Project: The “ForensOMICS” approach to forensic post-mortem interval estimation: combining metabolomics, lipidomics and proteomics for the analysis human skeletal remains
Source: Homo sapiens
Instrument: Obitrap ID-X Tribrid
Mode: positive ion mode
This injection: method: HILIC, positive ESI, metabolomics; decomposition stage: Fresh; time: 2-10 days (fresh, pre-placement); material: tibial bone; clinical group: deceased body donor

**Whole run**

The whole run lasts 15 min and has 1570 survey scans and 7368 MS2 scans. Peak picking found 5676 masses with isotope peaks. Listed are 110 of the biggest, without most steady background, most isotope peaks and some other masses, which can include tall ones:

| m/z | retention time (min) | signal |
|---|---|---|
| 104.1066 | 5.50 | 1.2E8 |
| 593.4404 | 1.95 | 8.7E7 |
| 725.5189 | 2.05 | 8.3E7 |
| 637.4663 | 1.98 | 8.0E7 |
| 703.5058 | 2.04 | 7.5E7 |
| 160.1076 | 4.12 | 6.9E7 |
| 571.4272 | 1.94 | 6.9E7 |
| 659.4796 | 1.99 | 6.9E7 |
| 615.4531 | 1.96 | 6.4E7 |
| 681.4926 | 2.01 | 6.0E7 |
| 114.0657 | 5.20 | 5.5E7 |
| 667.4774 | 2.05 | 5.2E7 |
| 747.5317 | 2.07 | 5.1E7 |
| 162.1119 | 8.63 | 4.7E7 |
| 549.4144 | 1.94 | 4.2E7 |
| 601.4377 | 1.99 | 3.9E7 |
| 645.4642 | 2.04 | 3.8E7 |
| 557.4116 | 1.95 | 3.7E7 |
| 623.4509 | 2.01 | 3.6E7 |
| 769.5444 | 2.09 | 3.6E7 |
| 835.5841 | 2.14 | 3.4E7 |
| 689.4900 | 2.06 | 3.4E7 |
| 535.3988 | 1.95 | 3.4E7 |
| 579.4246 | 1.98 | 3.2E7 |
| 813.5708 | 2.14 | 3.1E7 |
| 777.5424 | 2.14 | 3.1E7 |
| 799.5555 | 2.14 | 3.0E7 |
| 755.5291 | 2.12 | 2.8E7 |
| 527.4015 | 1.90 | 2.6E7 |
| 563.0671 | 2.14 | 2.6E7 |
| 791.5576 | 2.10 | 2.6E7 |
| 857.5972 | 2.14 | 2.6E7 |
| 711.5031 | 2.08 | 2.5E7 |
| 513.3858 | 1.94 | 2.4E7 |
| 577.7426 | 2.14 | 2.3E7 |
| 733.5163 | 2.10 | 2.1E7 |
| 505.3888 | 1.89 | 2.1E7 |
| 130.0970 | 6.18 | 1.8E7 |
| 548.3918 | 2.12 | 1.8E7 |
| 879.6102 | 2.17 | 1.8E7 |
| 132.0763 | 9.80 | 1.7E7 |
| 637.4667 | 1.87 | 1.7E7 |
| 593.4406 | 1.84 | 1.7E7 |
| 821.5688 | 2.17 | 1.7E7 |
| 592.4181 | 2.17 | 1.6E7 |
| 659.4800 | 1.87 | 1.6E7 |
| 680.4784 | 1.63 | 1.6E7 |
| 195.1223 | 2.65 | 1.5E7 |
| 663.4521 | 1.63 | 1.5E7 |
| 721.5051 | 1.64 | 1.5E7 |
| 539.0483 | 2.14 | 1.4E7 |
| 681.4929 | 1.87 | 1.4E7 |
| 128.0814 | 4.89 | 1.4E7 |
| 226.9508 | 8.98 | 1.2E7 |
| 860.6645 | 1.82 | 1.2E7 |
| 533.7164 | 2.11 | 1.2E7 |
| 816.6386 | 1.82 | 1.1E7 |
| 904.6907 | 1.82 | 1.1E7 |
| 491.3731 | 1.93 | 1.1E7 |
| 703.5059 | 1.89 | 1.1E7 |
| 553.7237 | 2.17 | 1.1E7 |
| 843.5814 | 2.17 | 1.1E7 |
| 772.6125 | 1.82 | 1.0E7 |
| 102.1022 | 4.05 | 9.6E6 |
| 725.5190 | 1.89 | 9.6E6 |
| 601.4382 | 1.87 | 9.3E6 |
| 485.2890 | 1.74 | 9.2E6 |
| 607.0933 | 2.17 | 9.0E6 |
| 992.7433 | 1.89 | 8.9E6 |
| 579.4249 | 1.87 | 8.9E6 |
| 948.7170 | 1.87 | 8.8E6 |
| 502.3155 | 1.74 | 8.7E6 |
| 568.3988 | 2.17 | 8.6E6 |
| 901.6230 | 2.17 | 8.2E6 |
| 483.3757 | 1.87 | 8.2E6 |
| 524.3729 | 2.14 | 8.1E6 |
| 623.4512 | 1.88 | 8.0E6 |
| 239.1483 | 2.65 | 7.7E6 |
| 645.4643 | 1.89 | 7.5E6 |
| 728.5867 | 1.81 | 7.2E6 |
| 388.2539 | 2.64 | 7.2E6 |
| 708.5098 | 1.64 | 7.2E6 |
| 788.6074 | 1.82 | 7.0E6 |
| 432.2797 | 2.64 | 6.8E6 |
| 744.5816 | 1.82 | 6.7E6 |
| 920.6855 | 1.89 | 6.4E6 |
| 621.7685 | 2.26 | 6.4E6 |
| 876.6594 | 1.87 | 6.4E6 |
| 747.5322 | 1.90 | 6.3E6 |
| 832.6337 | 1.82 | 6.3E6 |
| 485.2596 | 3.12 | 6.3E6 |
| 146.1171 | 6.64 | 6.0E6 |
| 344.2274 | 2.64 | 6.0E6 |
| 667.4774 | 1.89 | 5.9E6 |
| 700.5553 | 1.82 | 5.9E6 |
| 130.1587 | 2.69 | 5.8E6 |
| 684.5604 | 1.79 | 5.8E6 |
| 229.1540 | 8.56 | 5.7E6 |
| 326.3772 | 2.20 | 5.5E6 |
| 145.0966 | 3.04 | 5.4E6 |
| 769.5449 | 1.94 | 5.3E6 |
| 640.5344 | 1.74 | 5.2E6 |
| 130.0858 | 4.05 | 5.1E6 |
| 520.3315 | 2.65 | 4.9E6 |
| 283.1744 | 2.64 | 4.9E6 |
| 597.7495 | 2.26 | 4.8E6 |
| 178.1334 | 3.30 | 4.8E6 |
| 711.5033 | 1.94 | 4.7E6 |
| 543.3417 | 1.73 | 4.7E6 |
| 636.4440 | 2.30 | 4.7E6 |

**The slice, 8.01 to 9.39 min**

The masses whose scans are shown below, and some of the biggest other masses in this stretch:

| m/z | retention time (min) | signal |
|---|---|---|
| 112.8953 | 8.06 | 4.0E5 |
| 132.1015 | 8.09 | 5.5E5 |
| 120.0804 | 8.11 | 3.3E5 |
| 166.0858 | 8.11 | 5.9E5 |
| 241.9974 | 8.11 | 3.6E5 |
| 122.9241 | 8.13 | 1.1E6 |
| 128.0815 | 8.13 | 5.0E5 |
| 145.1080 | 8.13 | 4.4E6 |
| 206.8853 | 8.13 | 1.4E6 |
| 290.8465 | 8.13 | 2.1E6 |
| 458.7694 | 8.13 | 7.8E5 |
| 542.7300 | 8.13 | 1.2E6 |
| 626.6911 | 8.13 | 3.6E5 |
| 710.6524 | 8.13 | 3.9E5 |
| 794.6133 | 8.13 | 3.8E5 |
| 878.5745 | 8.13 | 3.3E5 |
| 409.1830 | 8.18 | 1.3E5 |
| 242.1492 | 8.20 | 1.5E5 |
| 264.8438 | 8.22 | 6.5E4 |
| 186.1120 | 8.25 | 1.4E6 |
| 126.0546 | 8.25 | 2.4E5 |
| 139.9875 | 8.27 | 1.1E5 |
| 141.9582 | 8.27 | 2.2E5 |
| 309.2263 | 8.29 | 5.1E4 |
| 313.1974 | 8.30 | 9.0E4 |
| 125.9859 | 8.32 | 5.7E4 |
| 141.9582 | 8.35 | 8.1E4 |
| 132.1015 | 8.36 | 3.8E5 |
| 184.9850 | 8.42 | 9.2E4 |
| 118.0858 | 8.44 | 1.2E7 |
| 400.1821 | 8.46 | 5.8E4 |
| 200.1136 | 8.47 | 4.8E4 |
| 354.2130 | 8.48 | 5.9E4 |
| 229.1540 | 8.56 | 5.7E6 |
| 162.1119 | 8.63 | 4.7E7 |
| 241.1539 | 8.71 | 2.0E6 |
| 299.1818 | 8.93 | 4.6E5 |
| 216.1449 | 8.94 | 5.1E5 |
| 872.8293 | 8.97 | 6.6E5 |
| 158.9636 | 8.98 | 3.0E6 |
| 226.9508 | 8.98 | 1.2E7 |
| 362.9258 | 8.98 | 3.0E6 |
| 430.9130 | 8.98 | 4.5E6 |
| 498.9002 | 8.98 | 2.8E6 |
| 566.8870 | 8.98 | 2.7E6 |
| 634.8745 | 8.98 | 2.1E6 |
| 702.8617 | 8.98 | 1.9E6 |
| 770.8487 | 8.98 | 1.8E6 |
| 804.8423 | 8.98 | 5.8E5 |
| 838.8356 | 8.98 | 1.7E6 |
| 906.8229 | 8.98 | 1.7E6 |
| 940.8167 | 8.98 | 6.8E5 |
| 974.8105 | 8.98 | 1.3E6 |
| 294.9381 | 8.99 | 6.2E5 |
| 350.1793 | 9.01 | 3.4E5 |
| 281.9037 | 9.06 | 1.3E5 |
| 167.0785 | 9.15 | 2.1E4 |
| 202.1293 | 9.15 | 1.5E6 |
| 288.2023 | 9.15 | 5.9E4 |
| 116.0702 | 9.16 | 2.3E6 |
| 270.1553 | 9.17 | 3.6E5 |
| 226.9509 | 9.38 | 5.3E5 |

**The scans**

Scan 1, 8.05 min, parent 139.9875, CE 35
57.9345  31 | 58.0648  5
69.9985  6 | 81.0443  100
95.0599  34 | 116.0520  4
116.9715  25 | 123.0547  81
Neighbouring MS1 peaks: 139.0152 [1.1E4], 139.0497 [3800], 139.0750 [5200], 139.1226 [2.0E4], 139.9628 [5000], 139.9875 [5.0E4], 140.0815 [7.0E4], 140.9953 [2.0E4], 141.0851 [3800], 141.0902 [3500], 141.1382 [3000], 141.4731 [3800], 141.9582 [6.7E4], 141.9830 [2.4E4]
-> Reads as inorganic or metal-containing ion. A better scan would help confirm this. Estimated probability 0.78. The spectrum may be mixed.

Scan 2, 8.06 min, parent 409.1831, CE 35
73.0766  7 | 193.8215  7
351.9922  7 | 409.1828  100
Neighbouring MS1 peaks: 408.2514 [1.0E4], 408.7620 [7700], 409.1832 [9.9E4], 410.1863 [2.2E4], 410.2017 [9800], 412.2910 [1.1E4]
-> Best ion formula, uncertain: C17H30KN4O5+. This ion alone may not settle the call.

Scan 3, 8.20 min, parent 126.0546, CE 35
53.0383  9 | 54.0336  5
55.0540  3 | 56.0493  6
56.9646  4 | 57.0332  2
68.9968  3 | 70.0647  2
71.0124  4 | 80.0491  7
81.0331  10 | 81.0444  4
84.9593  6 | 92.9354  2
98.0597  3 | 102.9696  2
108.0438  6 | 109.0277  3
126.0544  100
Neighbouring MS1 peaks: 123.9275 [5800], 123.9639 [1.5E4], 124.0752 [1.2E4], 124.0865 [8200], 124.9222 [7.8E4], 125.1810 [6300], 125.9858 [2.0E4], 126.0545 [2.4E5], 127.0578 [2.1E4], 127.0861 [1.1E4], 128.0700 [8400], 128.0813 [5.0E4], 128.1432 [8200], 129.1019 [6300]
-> Composition C6H8NO2+; not identified further. Estimated probability 1.00.
Fragment ions: m/z 53.0383 C4H5+ loss of C2H3NO2 | m/z 54.0336 C3H4N+ loss of C3H4O2 | m/z 55.0540 C4H7+ loss of C2HNO2 | m/z 56.0493 C3H6N+ loss of C3H2O2 | m/z 57.0332 C3H5O+ loss of C3H3NO | m/z 68.9968 C3HO2+ loss of C3H7N | m/z 70.0647 C4H8N+ loss of C2O2 | m/z 71.0124 C3H3O2+ loss of C3H5N | m/z 80.0491 C5H6N+ loss of CH2O2 | m/z 81.0331 C5H5O+ loss of CH3NO | m/z 98.0597 C5H8NO+ loss of CO | m/z 108.0438 C6H6NO+ loss of H2O | m/z 109.0277 C6H5O2+ loss of NH3 | m/z 126.0544 C6H8NO2+ (precursor)

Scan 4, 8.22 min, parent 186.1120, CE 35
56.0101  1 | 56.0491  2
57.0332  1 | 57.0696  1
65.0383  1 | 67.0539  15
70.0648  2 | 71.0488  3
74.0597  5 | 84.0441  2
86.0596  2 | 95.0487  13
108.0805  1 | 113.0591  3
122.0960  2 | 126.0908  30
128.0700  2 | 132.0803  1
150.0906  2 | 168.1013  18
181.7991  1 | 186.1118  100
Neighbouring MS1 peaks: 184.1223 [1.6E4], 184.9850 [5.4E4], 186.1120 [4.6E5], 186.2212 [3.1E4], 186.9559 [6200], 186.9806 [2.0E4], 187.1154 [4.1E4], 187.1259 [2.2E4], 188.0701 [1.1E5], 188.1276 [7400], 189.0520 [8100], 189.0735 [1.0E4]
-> Composition C9H16NO3+; not identified further. Estimated probability 1.00.
Fragment ions: m/z 56.0491 C3H6N+ | m/z 67.0539 C5H7+ | m/z 70.0648 C4H8N+ | m/z 71.0488 C4H7O+ | m/z 74.0597 C3H8NO+ | m/z 84.0441 C4H6NO+ | m/z 86.0596 C4H8NO+ | m/z 95.0487 C6H7O+ loss of C3H9NO2 | m/z 113.0591 C6H9O2+ loss of C3H7NO | m/z 122.0960 C8H12N+ loss of CH2O2 + H2O | m/z 126.0908 C7H12NO+ loss of C2H4O2 | m/z 128.0700 C6H10NO2+ loss of C3H6O | m/z 150.0906 C9H12NO+ loss of 2 H2O | m/z 168.1013 C9H14NO2+ loss of H2O | m/z 186.1118 C9H16NO3+ (precursor)

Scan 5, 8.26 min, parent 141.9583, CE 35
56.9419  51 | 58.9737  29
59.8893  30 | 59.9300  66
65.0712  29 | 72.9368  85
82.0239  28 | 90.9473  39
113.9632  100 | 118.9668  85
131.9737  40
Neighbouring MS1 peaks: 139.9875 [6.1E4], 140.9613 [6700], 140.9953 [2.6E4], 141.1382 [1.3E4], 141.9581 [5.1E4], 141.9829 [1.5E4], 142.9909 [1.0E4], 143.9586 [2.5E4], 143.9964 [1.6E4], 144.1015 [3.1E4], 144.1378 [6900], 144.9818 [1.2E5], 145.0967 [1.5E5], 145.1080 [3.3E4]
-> Reads as inorganic or metal-containing ion. Estimated probability 0.80.

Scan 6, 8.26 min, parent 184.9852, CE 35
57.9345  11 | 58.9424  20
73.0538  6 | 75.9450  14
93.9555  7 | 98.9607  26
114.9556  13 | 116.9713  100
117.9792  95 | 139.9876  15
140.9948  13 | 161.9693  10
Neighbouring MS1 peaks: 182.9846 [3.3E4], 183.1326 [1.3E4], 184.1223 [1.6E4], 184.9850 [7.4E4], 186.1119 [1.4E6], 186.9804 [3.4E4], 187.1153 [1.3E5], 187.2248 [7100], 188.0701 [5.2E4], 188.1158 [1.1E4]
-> Reads as inorganic or metal-containing ion. Estimated probability 0.80.

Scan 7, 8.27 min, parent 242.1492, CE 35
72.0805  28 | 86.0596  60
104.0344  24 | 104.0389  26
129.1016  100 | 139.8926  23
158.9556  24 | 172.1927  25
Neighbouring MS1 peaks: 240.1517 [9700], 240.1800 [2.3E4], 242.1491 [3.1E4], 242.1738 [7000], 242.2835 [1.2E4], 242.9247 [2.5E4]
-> Likely O=C(NCC(=O)N1CCCC1)C1CC(O)CN1 or a close isomer (C11H19N3O3, [M+H]+). Estimated probability 0.73. Likely class: Carboxylic acids and derivatives.
Fragment ions: m/z 72.0805 C4H10N+ | m/z 86.0596 C4H8NO+ | m/z 104.0344 C3H6NO3+ | m/z 129.1016 C6H13N2O+

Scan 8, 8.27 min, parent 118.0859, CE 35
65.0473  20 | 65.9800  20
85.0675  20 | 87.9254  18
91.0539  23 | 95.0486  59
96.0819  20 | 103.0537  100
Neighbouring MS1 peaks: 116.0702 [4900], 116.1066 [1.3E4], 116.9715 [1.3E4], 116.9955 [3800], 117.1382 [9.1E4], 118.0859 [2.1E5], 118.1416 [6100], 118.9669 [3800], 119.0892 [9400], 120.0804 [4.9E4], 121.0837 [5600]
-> Composition C5H12NO2+; not identified further. Much of the strong signal is not assigned to this ion.

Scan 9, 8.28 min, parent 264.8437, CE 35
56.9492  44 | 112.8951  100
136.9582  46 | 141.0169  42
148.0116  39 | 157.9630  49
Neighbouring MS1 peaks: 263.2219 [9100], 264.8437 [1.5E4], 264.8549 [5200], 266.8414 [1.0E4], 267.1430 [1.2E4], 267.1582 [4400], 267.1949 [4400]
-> Reads as inorganic or metal-containing ion. Estimated probability 0.65.

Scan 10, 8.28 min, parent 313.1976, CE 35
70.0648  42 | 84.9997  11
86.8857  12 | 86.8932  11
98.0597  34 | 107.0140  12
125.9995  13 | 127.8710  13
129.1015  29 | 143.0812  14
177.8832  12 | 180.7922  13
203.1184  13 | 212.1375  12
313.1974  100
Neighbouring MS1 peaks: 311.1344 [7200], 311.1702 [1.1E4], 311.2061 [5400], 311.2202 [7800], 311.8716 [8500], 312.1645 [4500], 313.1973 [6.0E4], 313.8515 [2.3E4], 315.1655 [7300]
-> Best ion formula, uncertain: C13H25N6O3+. A better scan would help confirm this. Estimated probability 0.73.
Fragment ions: m/z 70.0648 C4H8N+ | m/z 98.0597 C5H8NO+ | m/z 129.1015 C6H13N2O+ | m/z 143.0812 C6H11N2O2+ | m/z 212.1375 C10H18N3O2+ | m/z 313.1974 C13H25N6O3+ (precursor)

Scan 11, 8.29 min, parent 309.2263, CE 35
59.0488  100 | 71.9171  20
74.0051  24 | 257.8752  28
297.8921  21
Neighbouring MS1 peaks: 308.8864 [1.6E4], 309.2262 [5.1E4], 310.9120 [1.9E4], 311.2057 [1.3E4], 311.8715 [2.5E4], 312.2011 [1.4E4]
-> Tentatively PPG (5), CC(O)COC(C)COC(C)COC(C)COC(C)CO (C15H32O6, [M+H]+). Estimated probability 0.51.
Fragment ions: m/z 59.0488 C3H7O+
Chance of each structure for C15H32O6 [M+H]+: PPG (5), CC(O)COC(C)COC(C)COC(C)COC(C)CO (51%) | something else (49%)

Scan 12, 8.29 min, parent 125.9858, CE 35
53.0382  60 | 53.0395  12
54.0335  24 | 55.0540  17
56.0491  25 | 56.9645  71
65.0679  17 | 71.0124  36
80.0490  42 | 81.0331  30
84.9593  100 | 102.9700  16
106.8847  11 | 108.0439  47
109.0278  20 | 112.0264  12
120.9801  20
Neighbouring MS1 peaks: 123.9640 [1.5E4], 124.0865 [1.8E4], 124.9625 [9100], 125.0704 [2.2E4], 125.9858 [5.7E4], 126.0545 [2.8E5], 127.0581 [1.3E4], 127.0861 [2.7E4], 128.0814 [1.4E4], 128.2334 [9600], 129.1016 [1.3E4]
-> No confident match or formula. The spectrum may be mixed.

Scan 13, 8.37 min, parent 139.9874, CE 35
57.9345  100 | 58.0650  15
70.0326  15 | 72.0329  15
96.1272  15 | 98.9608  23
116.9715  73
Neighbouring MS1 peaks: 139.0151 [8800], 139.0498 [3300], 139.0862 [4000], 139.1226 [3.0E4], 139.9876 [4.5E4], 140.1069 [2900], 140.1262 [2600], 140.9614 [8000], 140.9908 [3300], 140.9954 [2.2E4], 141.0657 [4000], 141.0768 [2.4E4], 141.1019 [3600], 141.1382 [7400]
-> Reads as inorganic or metal-containing ion. Estimated probability 0.80.

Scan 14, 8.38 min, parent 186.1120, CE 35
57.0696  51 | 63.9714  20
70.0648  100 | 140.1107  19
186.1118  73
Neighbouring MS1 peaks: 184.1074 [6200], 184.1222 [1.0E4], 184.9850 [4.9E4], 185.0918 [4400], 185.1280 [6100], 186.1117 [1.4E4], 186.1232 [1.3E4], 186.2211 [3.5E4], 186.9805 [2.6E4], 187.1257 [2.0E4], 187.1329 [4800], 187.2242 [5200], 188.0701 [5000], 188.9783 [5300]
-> C9H16NO3+; most likely C9H15NO3 as [M+H]+. No structure assigned. Estimated probability 0.74. The spectrum may be mixed.
Fragment ions: m/z 57.0696 C4H9+ | m/z 70.0648 C4H8N+ | m/z 186.1118 C9H16NO3+ (precursor)

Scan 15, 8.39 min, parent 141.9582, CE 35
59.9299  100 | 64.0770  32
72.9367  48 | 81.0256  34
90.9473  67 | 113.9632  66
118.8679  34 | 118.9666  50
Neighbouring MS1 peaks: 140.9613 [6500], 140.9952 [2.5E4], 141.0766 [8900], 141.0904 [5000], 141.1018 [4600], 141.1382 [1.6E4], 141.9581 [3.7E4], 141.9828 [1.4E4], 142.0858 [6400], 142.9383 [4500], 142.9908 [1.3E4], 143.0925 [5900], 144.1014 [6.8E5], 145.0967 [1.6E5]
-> Reads as inorganic or metal-containing ion. Estimated probability 0.80.

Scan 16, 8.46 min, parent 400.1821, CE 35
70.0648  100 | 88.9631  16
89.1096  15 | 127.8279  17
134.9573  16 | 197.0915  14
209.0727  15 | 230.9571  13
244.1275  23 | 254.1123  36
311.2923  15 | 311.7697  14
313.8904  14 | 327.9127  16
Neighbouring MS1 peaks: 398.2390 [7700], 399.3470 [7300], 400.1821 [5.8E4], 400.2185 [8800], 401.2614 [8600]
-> C16H26N5O7+; most likely C16H25N5O7 as [M+H]+. No structure assigned. A better scan would help confirm this. Estimated probability 0.71.
Fragment ions: m/z 70.0648 C4H8N+ | m/z 197.0915 C9H13N2O3+ | m/z 244.1275 C10H18N3O4+ | m/z 254.1123 C11H16N3O4+

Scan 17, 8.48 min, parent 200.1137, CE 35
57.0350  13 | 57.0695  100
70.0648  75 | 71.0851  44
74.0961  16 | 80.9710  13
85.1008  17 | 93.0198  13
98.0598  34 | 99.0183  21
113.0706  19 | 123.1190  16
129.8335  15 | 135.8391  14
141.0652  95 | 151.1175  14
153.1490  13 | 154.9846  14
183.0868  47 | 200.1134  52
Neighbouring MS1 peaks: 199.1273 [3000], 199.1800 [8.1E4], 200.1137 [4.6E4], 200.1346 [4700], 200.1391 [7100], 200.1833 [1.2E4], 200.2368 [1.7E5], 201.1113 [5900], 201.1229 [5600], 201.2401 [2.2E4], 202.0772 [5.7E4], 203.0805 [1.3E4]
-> C7H14N5O2+; most likely C7H13N5O2 as [M+H]+. No structure assigned. Estimated probability 0.74. The spectrum may be mixed.
Fragment ions: m/z 57.0695 C4H9+ | m/z 70.0648 C4H8N+ | m/z 74.0961 C4H12N+ | m/z 98.0598 C5H8NO+ | m/z 99.0183 C3H3N2O2+ | m/z 113.0706 C5H9N2O+ loss of C2H5N3O | m/z 141.0652 C6H9N2O2+ loss of CH5N3 | m/z 183.0868 C7H11N4O2+ loss of NH3 | m/z 200.1134 C7H14N5O2+ (precursor)
Chance of each structure for C7H13N5O2 [M+H]+: 2-[3-(2,5-dioxoimidazolidin-4-yl)propyl]guanidine, NC(N)=NCCCC1NC(=O)NC1=O (30%) | something else (70%)

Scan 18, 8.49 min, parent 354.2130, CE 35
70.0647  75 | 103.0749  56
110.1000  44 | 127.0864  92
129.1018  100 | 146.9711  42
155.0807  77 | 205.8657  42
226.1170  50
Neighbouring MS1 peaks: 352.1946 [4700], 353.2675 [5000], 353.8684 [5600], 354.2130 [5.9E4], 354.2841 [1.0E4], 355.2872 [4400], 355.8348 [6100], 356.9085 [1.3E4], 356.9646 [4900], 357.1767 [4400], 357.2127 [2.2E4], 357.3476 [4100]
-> C16H28N5O4+; most likely C16H27N5O4 as [M+H]+. No structure assigned. A better scan would help confirm this. Estimated probability 0.89.
Fragment ions: m/z 70.0647 C4H8N+ | m/z 103.0749 C5H11O2+ | m/z 127.0864 C6H11N2O+ | m/z 129.1018 C6H13N2O+ | m/z 155.0807 C7H11N2O2+ | m/z 226.1170 C10H16N3O3+
Chance of each structure for C16H27N5O4 [M+H]+: CC(NC(=O)C1CCCN1C(=O)CN)C(=O)NCC(=O)N1CCCC1 (in silico) (8%) | CNC(=O)C1CCCN1C(=O)C(C)NC(=O)C1CCCN1C(=O)CN (in silico) (3%) | something else (89%)

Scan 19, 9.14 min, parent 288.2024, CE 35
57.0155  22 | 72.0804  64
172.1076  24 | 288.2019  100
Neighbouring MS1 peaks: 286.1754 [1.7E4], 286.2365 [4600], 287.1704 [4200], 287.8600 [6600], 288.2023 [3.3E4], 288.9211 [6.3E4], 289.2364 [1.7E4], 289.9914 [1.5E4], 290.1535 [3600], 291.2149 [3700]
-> Best ion formula, uncertain: C12H26N5O3+. This ion alone may not settle the call. Estimated probability 0.78.
Fragment ions: m/z 72.0804 C4H10N+ | m/z 172.1076 C7H14N3O2+ | m/z 288.2019 C12H26N5O3+ (precursor)

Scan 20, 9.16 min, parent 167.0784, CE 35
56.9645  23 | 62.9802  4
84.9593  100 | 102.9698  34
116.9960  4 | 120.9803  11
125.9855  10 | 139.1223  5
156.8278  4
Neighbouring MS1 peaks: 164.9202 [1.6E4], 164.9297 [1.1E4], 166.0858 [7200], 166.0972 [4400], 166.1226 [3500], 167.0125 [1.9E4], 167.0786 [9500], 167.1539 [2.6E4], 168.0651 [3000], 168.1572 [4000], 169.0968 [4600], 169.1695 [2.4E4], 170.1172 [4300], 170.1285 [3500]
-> Reads as inorganic or metal-containing ion. Estimated probability 0.80. The spectrum may be mixed.

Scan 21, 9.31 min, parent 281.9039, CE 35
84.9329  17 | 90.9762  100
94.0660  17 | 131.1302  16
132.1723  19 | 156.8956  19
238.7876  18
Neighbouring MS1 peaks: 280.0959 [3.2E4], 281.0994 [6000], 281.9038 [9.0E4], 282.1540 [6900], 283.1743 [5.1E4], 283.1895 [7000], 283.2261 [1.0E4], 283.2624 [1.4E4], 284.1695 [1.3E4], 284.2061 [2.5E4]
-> Reads as inorganic or metal-containing ion. Estimated probability 0.65.

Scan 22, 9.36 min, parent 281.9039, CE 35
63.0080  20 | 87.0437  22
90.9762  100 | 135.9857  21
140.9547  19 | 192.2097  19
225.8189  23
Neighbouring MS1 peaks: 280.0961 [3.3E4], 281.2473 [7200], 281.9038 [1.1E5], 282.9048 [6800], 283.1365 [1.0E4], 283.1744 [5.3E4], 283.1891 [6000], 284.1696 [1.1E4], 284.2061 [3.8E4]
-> Reads as inorganic or metal-containing ion. Estimated probability 0.65.

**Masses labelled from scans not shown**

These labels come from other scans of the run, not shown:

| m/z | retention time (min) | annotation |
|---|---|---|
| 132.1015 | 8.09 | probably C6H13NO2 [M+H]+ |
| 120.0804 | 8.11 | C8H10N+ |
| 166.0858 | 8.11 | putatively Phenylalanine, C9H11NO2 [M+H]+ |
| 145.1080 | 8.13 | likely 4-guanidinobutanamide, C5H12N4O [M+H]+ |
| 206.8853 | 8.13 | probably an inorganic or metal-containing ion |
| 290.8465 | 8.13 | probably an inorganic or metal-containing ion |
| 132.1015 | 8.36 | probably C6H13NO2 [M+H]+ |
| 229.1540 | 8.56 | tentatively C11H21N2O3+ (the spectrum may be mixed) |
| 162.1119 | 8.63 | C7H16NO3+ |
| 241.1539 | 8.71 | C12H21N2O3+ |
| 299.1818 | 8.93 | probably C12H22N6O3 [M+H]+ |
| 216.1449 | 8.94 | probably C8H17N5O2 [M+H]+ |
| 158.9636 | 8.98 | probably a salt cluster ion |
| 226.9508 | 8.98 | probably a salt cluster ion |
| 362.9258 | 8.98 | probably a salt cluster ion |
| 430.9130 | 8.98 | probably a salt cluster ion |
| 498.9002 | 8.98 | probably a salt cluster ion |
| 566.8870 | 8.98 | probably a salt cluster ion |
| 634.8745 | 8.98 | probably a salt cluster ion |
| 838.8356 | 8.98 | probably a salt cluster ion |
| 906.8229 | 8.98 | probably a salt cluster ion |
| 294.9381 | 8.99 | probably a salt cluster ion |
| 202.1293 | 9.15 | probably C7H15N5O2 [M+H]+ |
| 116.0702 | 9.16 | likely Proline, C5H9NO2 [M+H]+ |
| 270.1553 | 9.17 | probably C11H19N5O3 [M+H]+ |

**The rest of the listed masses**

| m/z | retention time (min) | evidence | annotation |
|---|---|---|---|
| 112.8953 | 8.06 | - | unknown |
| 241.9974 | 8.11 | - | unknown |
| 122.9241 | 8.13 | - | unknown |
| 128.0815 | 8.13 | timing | probably [M+H-NH3]+ of the molecule that gives 145.1080 (likely 4-guanidinobutanamide) |
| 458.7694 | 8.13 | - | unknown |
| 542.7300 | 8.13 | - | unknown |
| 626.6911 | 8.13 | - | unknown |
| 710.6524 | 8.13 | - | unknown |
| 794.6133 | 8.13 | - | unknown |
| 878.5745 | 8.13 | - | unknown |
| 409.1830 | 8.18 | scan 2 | tentatively C17H30KN4O5+ |
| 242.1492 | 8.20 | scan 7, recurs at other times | likely O=C(NCC(=O)N1CCCC1)C1CC(O)CN1 or an isomer, C11H19N3O3 [M+H]+ (perhaps background, or a peak's tail) |
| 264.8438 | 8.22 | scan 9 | probably an inorganic or metal-containing ion |
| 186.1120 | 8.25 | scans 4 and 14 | probably C9H15NO3 [M+H]+ (the spectrum may be mixed) |
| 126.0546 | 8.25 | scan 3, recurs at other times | C6H8NO2+ (perhaps background, or a peak's tail) |
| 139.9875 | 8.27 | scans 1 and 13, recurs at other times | probably an inorganic or metal-containing ion (perhaps background, or a peak's tail) |
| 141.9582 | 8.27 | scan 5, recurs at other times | probably an inorganic or metal-containing ion (perhaps background, or a peak's tail) |
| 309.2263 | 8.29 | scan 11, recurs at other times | tentatively PPG (5), C15H32O6 [M+H]+, usually a lab contaminant (perhaps background, or a peak's tail) |
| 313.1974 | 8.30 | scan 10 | tentatively C13H25N6O3+ |
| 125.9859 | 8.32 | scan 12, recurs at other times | unknown (perhaps background, or a peak's tail) |
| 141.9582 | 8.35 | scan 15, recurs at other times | probably an inorganic or metal-containing ion (perhaps background, or a peak's tail) |
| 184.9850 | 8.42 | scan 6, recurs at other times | probably an inorganic or metal-containing ion (perhaps background, or a peak's tail) |
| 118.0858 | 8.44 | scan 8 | probably C5H12NO2+ (the spectrum may be mixed) |
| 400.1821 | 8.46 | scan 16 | probably C16H25N5O7 [M+H]+ |
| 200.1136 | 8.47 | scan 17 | probably C7H13N5O2 [M+H]+ (the spectrum may be mixed) |
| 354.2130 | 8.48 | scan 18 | probably C16H27N5O4 [M+H]+ |
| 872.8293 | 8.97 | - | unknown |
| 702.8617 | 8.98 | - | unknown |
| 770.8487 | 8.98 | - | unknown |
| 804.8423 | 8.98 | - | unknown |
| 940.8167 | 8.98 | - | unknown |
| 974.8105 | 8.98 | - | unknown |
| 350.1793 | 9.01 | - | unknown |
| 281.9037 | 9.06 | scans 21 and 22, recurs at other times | probably an inorganic or metal-containing ion (perhaps background, or a peak's tail) |
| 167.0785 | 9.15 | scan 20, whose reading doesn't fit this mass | unknown |
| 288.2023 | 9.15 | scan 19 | tentatively C12H26N5O3+ |
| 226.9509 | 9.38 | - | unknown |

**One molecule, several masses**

- At 8.13 min, 2 masses probably come from one molecule, likely 4-guanidinobutanamide (C5H12N4O): 145.1080 [M+H]+ and 128.0815 [M+H-NH3]+.